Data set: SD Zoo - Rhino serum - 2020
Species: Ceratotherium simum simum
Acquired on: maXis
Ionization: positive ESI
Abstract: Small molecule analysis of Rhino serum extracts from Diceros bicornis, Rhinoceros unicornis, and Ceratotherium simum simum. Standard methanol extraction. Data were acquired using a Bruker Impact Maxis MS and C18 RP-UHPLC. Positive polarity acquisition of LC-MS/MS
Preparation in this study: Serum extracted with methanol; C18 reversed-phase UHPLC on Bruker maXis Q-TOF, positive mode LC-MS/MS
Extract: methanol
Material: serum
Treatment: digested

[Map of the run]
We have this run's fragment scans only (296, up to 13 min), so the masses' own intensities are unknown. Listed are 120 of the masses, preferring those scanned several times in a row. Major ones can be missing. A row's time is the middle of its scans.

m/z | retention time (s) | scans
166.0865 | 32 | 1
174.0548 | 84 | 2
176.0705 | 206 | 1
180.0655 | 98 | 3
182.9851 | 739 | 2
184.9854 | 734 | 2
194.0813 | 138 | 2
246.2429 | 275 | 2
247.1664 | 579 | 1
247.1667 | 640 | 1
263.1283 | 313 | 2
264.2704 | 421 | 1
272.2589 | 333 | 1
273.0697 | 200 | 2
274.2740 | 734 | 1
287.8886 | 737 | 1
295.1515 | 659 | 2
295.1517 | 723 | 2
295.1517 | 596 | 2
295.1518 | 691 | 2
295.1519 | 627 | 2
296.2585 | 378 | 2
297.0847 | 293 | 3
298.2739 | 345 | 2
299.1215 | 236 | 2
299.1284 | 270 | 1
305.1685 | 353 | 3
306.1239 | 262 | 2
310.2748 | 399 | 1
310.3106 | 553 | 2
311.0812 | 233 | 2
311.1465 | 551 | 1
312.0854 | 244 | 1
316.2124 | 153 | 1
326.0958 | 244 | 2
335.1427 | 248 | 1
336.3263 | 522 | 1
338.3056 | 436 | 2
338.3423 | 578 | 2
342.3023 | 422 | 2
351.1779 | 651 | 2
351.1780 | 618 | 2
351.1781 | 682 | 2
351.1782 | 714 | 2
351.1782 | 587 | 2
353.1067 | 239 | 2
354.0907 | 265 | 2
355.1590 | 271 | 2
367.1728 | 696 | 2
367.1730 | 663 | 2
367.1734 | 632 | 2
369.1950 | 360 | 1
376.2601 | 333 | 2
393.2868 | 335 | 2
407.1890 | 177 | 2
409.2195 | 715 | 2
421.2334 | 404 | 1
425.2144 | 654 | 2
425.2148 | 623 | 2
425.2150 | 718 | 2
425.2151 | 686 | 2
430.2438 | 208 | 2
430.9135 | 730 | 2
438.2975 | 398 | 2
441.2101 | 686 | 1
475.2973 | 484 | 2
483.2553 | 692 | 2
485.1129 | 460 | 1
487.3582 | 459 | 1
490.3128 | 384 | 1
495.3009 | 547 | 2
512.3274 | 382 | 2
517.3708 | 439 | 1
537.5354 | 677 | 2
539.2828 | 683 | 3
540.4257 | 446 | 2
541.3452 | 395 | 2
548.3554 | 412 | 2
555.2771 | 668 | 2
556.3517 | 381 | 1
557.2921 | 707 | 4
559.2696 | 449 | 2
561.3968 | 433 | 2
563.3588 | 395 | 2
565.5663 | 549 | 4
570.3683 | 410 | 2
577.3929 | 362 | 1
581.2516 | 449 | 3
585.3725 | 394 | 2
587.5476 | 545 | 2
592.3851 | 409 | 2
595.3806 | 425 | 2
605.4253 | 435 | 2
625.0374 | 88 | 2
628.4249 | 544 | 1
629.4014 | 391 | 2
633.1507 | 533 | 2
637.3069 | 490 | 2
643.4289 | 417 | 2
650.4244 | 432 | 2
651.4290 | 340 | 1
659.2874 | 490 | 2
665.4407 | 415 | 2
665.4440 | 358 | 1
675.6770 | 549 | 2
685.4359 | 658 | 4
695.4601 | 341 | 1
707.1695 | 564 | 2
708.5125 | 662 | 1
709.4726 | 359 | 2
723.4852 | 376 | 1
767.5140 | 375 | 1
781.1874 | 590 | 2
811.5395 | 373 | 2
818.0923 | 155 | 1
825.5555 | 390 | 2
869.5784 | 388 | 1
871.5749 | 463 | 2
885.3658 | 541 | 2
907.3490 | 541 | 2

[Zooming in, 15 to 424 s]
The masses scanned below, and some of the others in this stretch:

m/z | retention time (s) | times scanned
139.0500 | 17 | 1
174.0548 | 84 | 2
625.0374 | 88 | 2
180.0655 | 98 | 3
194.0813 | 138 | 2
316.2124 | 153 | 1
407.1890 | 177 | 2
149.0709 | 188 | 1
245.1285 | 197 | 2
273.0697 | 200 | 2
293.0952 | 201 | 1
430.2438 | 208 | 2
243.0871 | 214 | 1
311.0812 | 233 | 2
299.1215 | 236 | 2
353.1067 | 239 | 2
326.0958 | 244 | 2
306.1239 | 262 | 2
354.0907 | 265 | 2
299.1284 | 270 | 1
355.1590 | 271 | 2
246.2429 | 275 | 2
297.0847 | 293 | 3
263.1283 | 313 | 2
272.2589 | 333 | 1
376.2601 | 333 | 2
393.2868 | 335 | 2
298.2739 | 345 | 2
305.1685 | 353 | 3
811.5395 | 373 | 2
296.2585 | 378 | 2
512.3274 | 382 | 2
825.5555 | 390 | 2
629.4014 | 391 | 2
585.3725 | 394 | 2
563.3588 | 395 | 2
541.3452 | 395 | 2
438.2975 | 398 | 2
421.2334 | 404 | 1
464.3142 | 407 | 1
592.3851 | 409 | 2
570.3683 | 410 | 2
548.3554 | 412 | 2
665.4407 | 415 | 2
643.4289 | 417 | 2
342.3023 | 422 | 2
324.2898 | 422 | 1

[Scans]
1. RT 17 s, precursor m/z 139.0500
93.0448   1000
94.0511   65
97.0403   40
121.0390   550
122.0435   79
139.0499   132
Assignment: Level 2: Urocanic acid | C6H6N2O2 | [M+H]+ | c1[nH]cnc1C=CC(=O)O. Compound class: Organoheterocyclic compounds > Azoles.
Assigned peaks:
- 139.0499 C6H7N2O2+ precursor
- 121.0390 C6H5N2O+ (loss of H2O)
- 97.0403 C4H5N2O+ (loss of C2H2O)
- 93.0448 C5H5N2+ (loss of CH2O2)

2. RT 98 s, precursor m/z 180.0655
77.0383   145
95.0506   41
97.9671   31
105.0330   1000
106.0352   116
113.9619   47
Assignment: Ion formula C9H10NO3+; adduct and structure open. Estimated probability 1.00. Class: Benzene and substituted derivatives.
Assigned peaks:
- 105.0330 C7H5O+ (loss of C2H5NO2)
- 77.0383 C6H5+

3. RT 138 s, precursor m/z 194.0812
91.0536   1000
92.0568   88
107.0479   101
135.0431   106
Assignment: Ion formula C10H12NO3+; adduct and structure open. Estimated probability 1.00.
Assigned peaks:
- 135.0431 C8H7O2+ (loss of C2H5NO)
- 107.0479 C7H7O+ (loss of C3H5NO2)
- 91.0536 C7H7+

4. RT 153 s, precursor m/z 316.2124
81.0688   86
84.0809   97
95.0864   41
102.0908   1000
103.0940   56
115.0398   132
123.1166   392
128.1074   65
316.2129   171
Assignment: Ion C16H30NO5+, likely [M+H]+ of C16H29NO5; structure open. Estimated probability 0.91. Class: Fatty Acyls.
Assigned peaks:
- 316.2129 C16H30NO5+ precursor
- 128.1074 C7H14NO+
- 123.1166 C9H15+
- 115.0398 C5H7O3+
- 102.0908 C5H12NO+
- 95.0864 C7H11+
- 84.0809 C5H10N+
- 81.0688 C6H9+
Structure candidates for C16H29NO5 [M+H]+, most likely first:
- COC(=O)CCC(=O)OCCN1C(C)(C)CC(O)CC1(C)C, p=0.11
- CC1(C)CC(OC(=O)CCCC(=O)O)CC(C)(C)N1CCO (in silico), p=0.03
- COC(=O)CCC(=O)OC1CC(C)(C)N(CCO)C(C)(C)C1 (in silico), p=0.03
- none of these, p=0.83

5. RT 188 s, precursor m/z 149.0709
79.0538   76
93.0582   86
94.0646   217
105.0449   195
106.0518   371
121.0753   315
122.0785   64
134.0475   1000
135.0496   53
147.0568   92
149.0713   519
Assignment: Ion C8H9N2O+, likely [M+H]+ of C8H8N2O; structure open. Estimated probability 0.99.
Assigned peaks:
- 149.0713 C8H9N2O+ precursor
- 134.0475 C7H6N2O+•
- 121.0753 C7H9N2+ (loss of CO)
- 106.0518 C6H6N2+•
- 105.0449 C6H5N2+ (loss of C2H4O)
- 94.0646 C6H8N+ (loss of C2HNO)
- 79.0538 C6H7+ (loss of C2H2N2O)
Structure candidates for C8H8N2O [M+H]+, most likely first:
- 5-methyl-1,3-dihydrobenzimidazol-2-one, Cc1ccc2[nH]c(=O)[nH]c2c1, p=0.50
- 4-methyl-1,3-dihydrobenzimidazol-2-one, Cc1cccc2[nH]c(=O)[nH]c12, p=0.09
- none of these, p=0.41

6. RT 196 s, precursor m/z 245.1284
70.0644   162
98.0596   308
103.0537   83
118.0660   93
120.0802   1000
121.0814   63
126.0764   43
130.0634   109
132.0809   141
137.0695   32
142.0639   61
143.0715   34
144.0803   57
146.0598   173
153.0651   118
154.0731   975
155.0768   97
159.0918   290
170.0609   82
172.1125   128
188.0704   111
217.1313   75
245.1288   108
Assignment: Ion formula C14H17N2O2+; adduct and structure open. Estimated probability 1.00. Class: Carboxylic acids and derivatives.
Assigned peaks:
- 245.1288 C14H17N2O2+ precursor
- 188.0704 C11H10NO2+ (loss of C3H7N)
- 172.1125 C12H14N+ (loss of C2H3NO2)
- 170.0609 C11H8NO+ (loss of C3H9NO)
- 159.0918 C10H11N2+ (loss of C4H6O2)
- 154.0731 C7H10N2O2+•
- 153.0651 C7H9N2O2+ (loss of C7H8)
- 146.0598 C9H8NO+ (loss of C5H9NO)
- 144.0803 C10H10N+
- 142.0639 C10H8N+
- 132.0809 C9H10N+
- 120.0802 C8H10N+
- 118.0660 C8H8N+
- 103.0537 C8H7+
- 98.0596 C5H8NO+
- 70.0644 C4H8N+

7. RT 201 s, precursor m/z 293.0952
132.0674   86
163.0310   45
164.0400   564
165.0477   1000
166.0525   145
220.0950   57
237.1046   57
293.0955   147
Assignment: Ion C14H17N2O3S+, likely [M+H]+ of C14H16N2O3S; structure open. Estimated probability 0.96. Class: Benzimidazoles.
Assigned peaks:
- 293.0955 C14H17N2O3S+ precursor
- 237.1046 C12H17N2OS+ (loss of C2O2)
- 220.0950 C12H14NO3+ (loss of C2H3NS)
- 165.0477 C8H9N2S+
- 164.0400 C8H8N2S+•
Structure candidates for C14H16N2O3S [M+H]+, most likely first:
- Cc1ccc2nc(SCC3CCC(C(=O)O)O3)[nH]c2c1, p=0.36
- none of these, p=0.64

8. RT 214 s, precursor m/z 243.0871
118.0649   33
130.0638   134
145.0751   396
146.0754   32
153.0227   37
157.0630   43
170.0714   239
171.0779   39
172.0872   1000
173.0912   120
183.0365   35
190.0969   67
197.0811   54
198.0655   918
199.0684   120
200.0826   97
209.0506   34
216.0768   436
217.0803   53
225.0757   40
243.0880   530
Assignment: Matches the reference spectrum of lumichrome. Formula C12H10N4O2, ion [M+H]+, structure Cc1cc2nc3[nH]c(=O)[nH]c(=O)c3nc2cc1C. Compound class: Pteridines and derivatives.
Assigned peaks:
- 243.0880 C12H11N4O2+ precursor
- 216.0768 C11H10N3O2+ (loss of HCN)
- 200.0826 C11H10N3O+ (loss of HNCO)
- 198.0655 C11H8N3O+ (loss of CH3NO)
- 197.0811 C11H9N4+ (loss of CH2O2)
- 172.0872 C10H10N3+ (loss of C2HNO2)
- 170.0714 C10H8N3+ (loss of C2H3NO2)
- 145.0751 C9H9N2+ (loss of C3H2N2O2)
- 130.0638 C9H8N+
- 118.0649 C8H8N+

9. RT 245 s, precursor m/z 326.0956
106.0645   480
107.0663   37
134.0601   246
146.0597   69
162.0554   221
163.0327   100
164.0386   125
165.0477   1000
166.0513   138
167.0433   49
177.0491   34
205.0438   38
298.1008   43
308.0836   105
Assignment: Ion C17H16N3O2S+, likely [M+H]+ of C17H15N3O2S; structure open. Estimated probability 0.96.
Assigned peaks:
- 308.0836 C17H14N3OS+ (loss of H2O)
- 298.1008 C16H16N3OS+ (loss of CO)
- 165.0477 C8H9N2S+
- 163.0327 C8H7N2S+
- 162.0554 C9H8NO2+
- 146.0597 C9H8NO+
- 134.0601 C8H8NO+
- 106.0645 C7H8N+

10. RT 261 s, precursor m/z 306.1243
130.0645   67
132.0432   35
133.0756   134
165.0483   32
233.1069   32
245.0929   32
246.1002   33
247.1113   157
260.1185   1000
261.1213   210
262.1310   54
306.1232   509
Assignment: Ion C18H16N3O2+, likely [M+H]+ of C18H15N3O2; structure open. Estimated probability 0.99.
Assigned peaks:
- 306.1232 C18H16N3O2+ precursor
- 260.1185 C17H14N3+ (loss of CH2O2)
- 133.0756 C8H9N2+
- 130.0645 C9H8N+

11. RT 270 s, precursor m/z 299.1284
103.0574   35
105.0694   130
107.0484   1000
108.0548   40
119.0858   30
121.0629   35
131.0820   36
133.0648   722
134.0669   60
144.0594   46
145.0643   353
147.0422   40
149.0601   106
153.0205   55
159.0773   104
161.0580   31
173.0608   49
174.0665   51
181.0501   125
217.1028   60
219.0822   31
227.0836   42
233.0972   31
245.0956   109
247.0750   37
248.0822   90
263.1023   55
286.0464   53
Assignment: Formula C18H18O4, ion [M+H]+. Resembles Enterolactone (O=C1OCC(Cc2cccc(O)c2)C1Cc1cccc(O)c1) but not peak for peak; possibly an isomer. (Lignans, neolignans and related compounds / Furanoid lignans).
Assigned peaks:
- 245.0956 C18H13O+ (loss of 3 H2O)
- 233.0972 C17H13O+
- 149.0601 C9H9O2+
- 145.0643 C10H9O+
- 133.0648 C9H9O+
- 107.0484 C7H7O+
- 105.0694 C8H9+

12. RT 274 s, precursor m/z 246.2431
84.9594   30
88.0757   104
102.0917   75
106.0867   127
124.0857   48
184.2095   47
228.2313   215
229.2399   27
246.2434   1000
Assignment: Ion formula C14H32NO2+; adduct and structure open. Estimated probability 1.00.
Assigned peaks:
- 246.2434 C14H32NO2+ precursor
- 228.2313 C14H30NO+ (loss of H2O)

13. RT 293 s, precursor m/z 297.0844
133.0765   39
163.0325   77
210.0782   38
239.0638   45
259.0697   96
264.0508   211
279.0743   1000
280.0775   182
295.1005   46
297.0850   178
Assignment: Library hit: Flunixin; C14H11F3N2O2; [M+H]+; Cc1c(Nc2ncccc2C(=O)O)cccc1C(F)(F)F. Belongs to Benzenoids / Benzene and substituted derivatives.
Assigned peaks:
- 297.0850 C14H12F3N2O2+ precursor
- 279.0743 C14H10F3N2O+ (loss of H2O)
- 264.0508 C13H7F3N2O+•
- 259.0697 C11H10F3N2O2+ (loss of C3H2)
- 239.0638 C11H9F2N2O2+ (loss of C3H3F)

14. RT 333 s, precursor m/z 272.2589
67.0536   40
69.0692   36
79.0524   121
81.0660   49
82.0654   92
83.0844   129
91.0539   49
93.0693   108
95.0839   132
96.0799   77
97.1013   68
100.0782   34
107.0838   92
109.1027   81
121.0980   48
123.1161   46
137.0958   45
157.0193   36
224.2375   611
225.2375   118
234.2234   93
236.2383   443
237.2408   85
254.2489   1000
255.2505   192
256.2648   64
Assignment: Ion C16H34NO2+, likely [M+H]+ of C16H33NO2; structure open. Estimated probability 0.95.
Assigned peaks:
- 254.2489 C16H32NO+ (loss of H2O)
- 236.2383 C16H30N+ (loss of 2 H2O)
- 224.2375 C15H30N+ (loss of CH4O2)
- 137.0958 C9H13O+
- 123.1161 C9H15+
- 97.1013 C7H13+
- 96.0799 C6H10N+
- 93.0693 C7H9+
- 91.0539 C7H7+
- 83.0844 C6H11+
- 82.0654 C5H8N+
- 67.0536 C5H7+

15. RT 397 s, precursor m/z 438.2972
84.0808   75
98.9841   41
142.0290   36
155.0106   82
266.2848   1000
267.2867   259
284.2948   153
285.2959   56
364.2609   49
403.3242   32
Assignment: [M+H]+ of C21H44NO6P. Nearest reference: LPE O-16:1; the fit is partial. Class: ether lysophosphatidylethanolamine.
Assigned peaks:
- 364.2609 C18H39NO4P+ (loss of C3H6O2)
- 284.2948 C18H38NO+
- 266.2848 C18H36N+
- 155.0106 C3H8O5P+
- 98.9841 H4O4P+
- 84.0808 C5H10N+

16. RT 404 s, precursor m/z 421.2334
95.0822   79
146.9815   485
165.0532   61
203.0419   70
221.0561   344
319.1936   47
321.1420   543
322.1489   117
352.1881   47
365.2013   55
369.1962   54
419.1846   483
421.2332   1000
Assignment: Ion C18H39NaO7P+, likely [M+Na]+ of C18H39O7P; structure open. Estimated probability 0.94. Class: Organic phosphoric acids and derivatives.
Assigned peaks:
- 421.2332 C18H39NaO7P+ precursor
- 321.1420 C12H27NaO6P+
- 146.9815 C2H5NaO4P+
Structure candidates for C18H39O7P [M+Na]+, most likely first:
- Tri(butoxyethyl)phosphate, CCCCOCCOP(=O)(OCCOCCCC)OCCOCCCC, p=0.16
- none of these, p=0.84

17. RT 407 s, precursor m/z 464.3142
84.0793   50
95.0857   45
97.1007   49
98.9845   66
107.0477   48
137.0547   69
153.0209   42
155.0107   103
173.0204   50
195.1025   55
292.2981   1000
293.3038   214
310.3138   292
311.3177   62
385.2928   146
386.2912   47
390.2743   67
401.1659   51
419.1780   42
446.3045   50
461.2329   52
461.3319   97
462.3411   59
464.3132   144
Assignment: Ion C23H47NO6P+, likely [M+H]+ of C23H46NO6P; structure open. Estimated probability 0.95. Class: Glycerophospholipids.
Assigned peaks:
- 464.3132 C23H47NO6P+ precursor
- 446.3045 C23H45NO5P+ (loss of H2O)
- 390.2743 C20H41NO4P+ (loss of C3H6O2)
- 292.2981 C20H38N+
- 195.1025 C11H15O3+
- 173.0204 C3H10O6P+
- 155.0107 C3H8O5P+
- 98.9845 H4O4P+
- 97.1007 C7H13+
- 95.0857 C7H11+
Structure candidates for C23H46NO6P [M+H]+, most likely first:
- CCCCCC=CCC=CCCCCCCCCNCCOP(=O)(O)OCC(O)CO (in silico), p=0.14
- none of these, p=0.86

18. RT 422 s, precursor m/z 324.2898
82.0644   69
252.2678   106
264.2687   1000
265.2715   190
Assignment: Ion formula C20H38NO2+; adduct and structure open. Estimated probability 1.00. Class: Sphingolipids.
Assigned peaks:
- 264.2687 C18H34N+ (loss of C2H4O2)
- 252.2678 C17H34N+ (loss of C3H4O2)
- 82.0644 C5H8N+

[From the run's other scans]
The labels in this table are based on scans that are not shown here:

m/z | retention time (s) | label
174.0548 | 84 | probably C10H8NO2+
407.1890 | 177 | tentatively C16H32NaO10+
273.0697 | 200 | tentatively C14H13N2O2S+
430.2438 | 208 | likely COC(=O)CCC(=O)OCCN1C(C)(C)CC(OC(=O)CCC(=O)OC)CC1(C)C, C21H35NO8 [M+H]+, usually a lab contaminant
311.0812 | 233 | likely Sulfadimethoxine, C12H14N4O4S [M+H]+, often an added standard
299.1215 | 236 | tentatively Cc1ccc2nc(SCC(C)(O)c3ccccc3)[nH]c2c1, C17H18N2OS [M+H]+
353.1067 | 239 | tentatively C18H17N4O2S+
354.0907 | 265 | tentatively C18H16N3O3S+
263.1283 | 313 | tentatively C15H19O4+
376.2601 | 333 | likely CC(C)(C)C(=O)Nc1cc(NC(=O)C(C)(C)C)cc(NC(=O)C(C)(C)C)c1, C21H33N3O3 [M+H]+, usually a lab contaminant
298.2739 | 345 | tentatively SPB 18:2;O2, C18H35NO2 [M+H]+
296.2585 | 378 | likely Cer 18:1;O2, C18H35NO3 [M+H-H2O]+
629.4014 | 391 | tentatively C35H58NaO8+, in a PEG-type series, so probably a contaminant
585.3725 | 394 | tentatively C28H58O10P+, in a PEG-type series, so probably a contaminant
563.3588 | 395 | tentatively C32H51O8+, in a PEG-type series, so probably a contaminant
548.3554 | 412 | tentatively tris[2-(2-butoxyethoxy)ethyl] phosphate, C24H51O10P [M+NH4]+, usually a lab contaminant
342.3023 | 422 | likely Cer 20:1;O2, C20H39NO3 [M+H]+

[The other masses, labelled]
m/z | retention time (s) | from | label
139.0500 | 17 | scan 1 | putatively Urocanic acid, C6H6N2O2 [M+H]+
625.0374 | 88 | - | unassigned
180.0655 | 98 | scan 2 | C9H10NO3+
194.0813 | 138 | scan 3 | C10H12NO3+
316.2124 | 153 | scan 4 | probably C16H29NO5 [M+H]+
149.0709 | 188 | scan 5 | probably C8H8N2O [M+H]+
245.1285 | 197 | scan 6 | C14H17N2O2+
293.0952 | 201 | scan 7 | probably C14H16N2O3S [M+H]+
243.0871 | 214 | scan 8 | putatively lumichrome, C12H10N4O2 [M+H]+
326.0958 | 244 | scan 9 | probably C17H15N3O2S [M+H]+
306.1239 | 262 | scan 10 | probably C18H15N3O2 [M+H]+
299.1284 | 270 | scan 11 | tentatively Enterolactone or an isomer, C18H18O4 [M+H]+
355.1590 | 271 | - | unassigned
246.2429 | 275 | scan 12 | C14H32NO2+
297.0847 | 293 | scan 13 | putatively Flunixin, C14H11F3N2O2 [M+H]+
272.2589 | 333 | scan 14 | probably C16H33NO2 [M+H]+
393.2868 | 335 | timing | probably [M+NH4]+ of the molecule that gives 376.2601 (C21H33N3O3), usually a lab contaminant
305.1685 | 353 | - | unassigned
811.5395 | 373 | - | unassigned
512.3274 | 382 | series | probably a PEG-type polymer or detergent, one of a series with steps of C2H4O
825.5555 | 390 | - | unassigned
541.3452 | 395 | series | probably a PEG-type polymer or detergent, one of a series with steps of C2H4O
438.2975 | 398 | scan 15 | tentatively LPE O-16:1 or an isomer, C21H44NO6P [M+H]+
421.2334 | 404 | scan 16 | probably C18H39O7P [M+Na]+
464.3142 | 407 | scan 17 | probably C23H46NO6P [M+H]+
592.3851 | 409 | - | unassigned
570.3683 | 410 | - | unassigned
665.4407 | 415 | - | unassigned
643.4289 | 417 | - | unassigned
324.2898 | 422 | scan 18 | C20H38NO2+

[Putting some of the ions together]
- At 333 s, 2 masses probably come from one molecule, likely CC(C)(C)C(=O)Nc1cc(NC(=O)C(C)(C)C)cc(NC(=O)C(C)(C)C)c1 (C21H33N3O3), usually a lab contaminant: 376.2601 [M+H]+ and 393.2868 [M+NH4]+.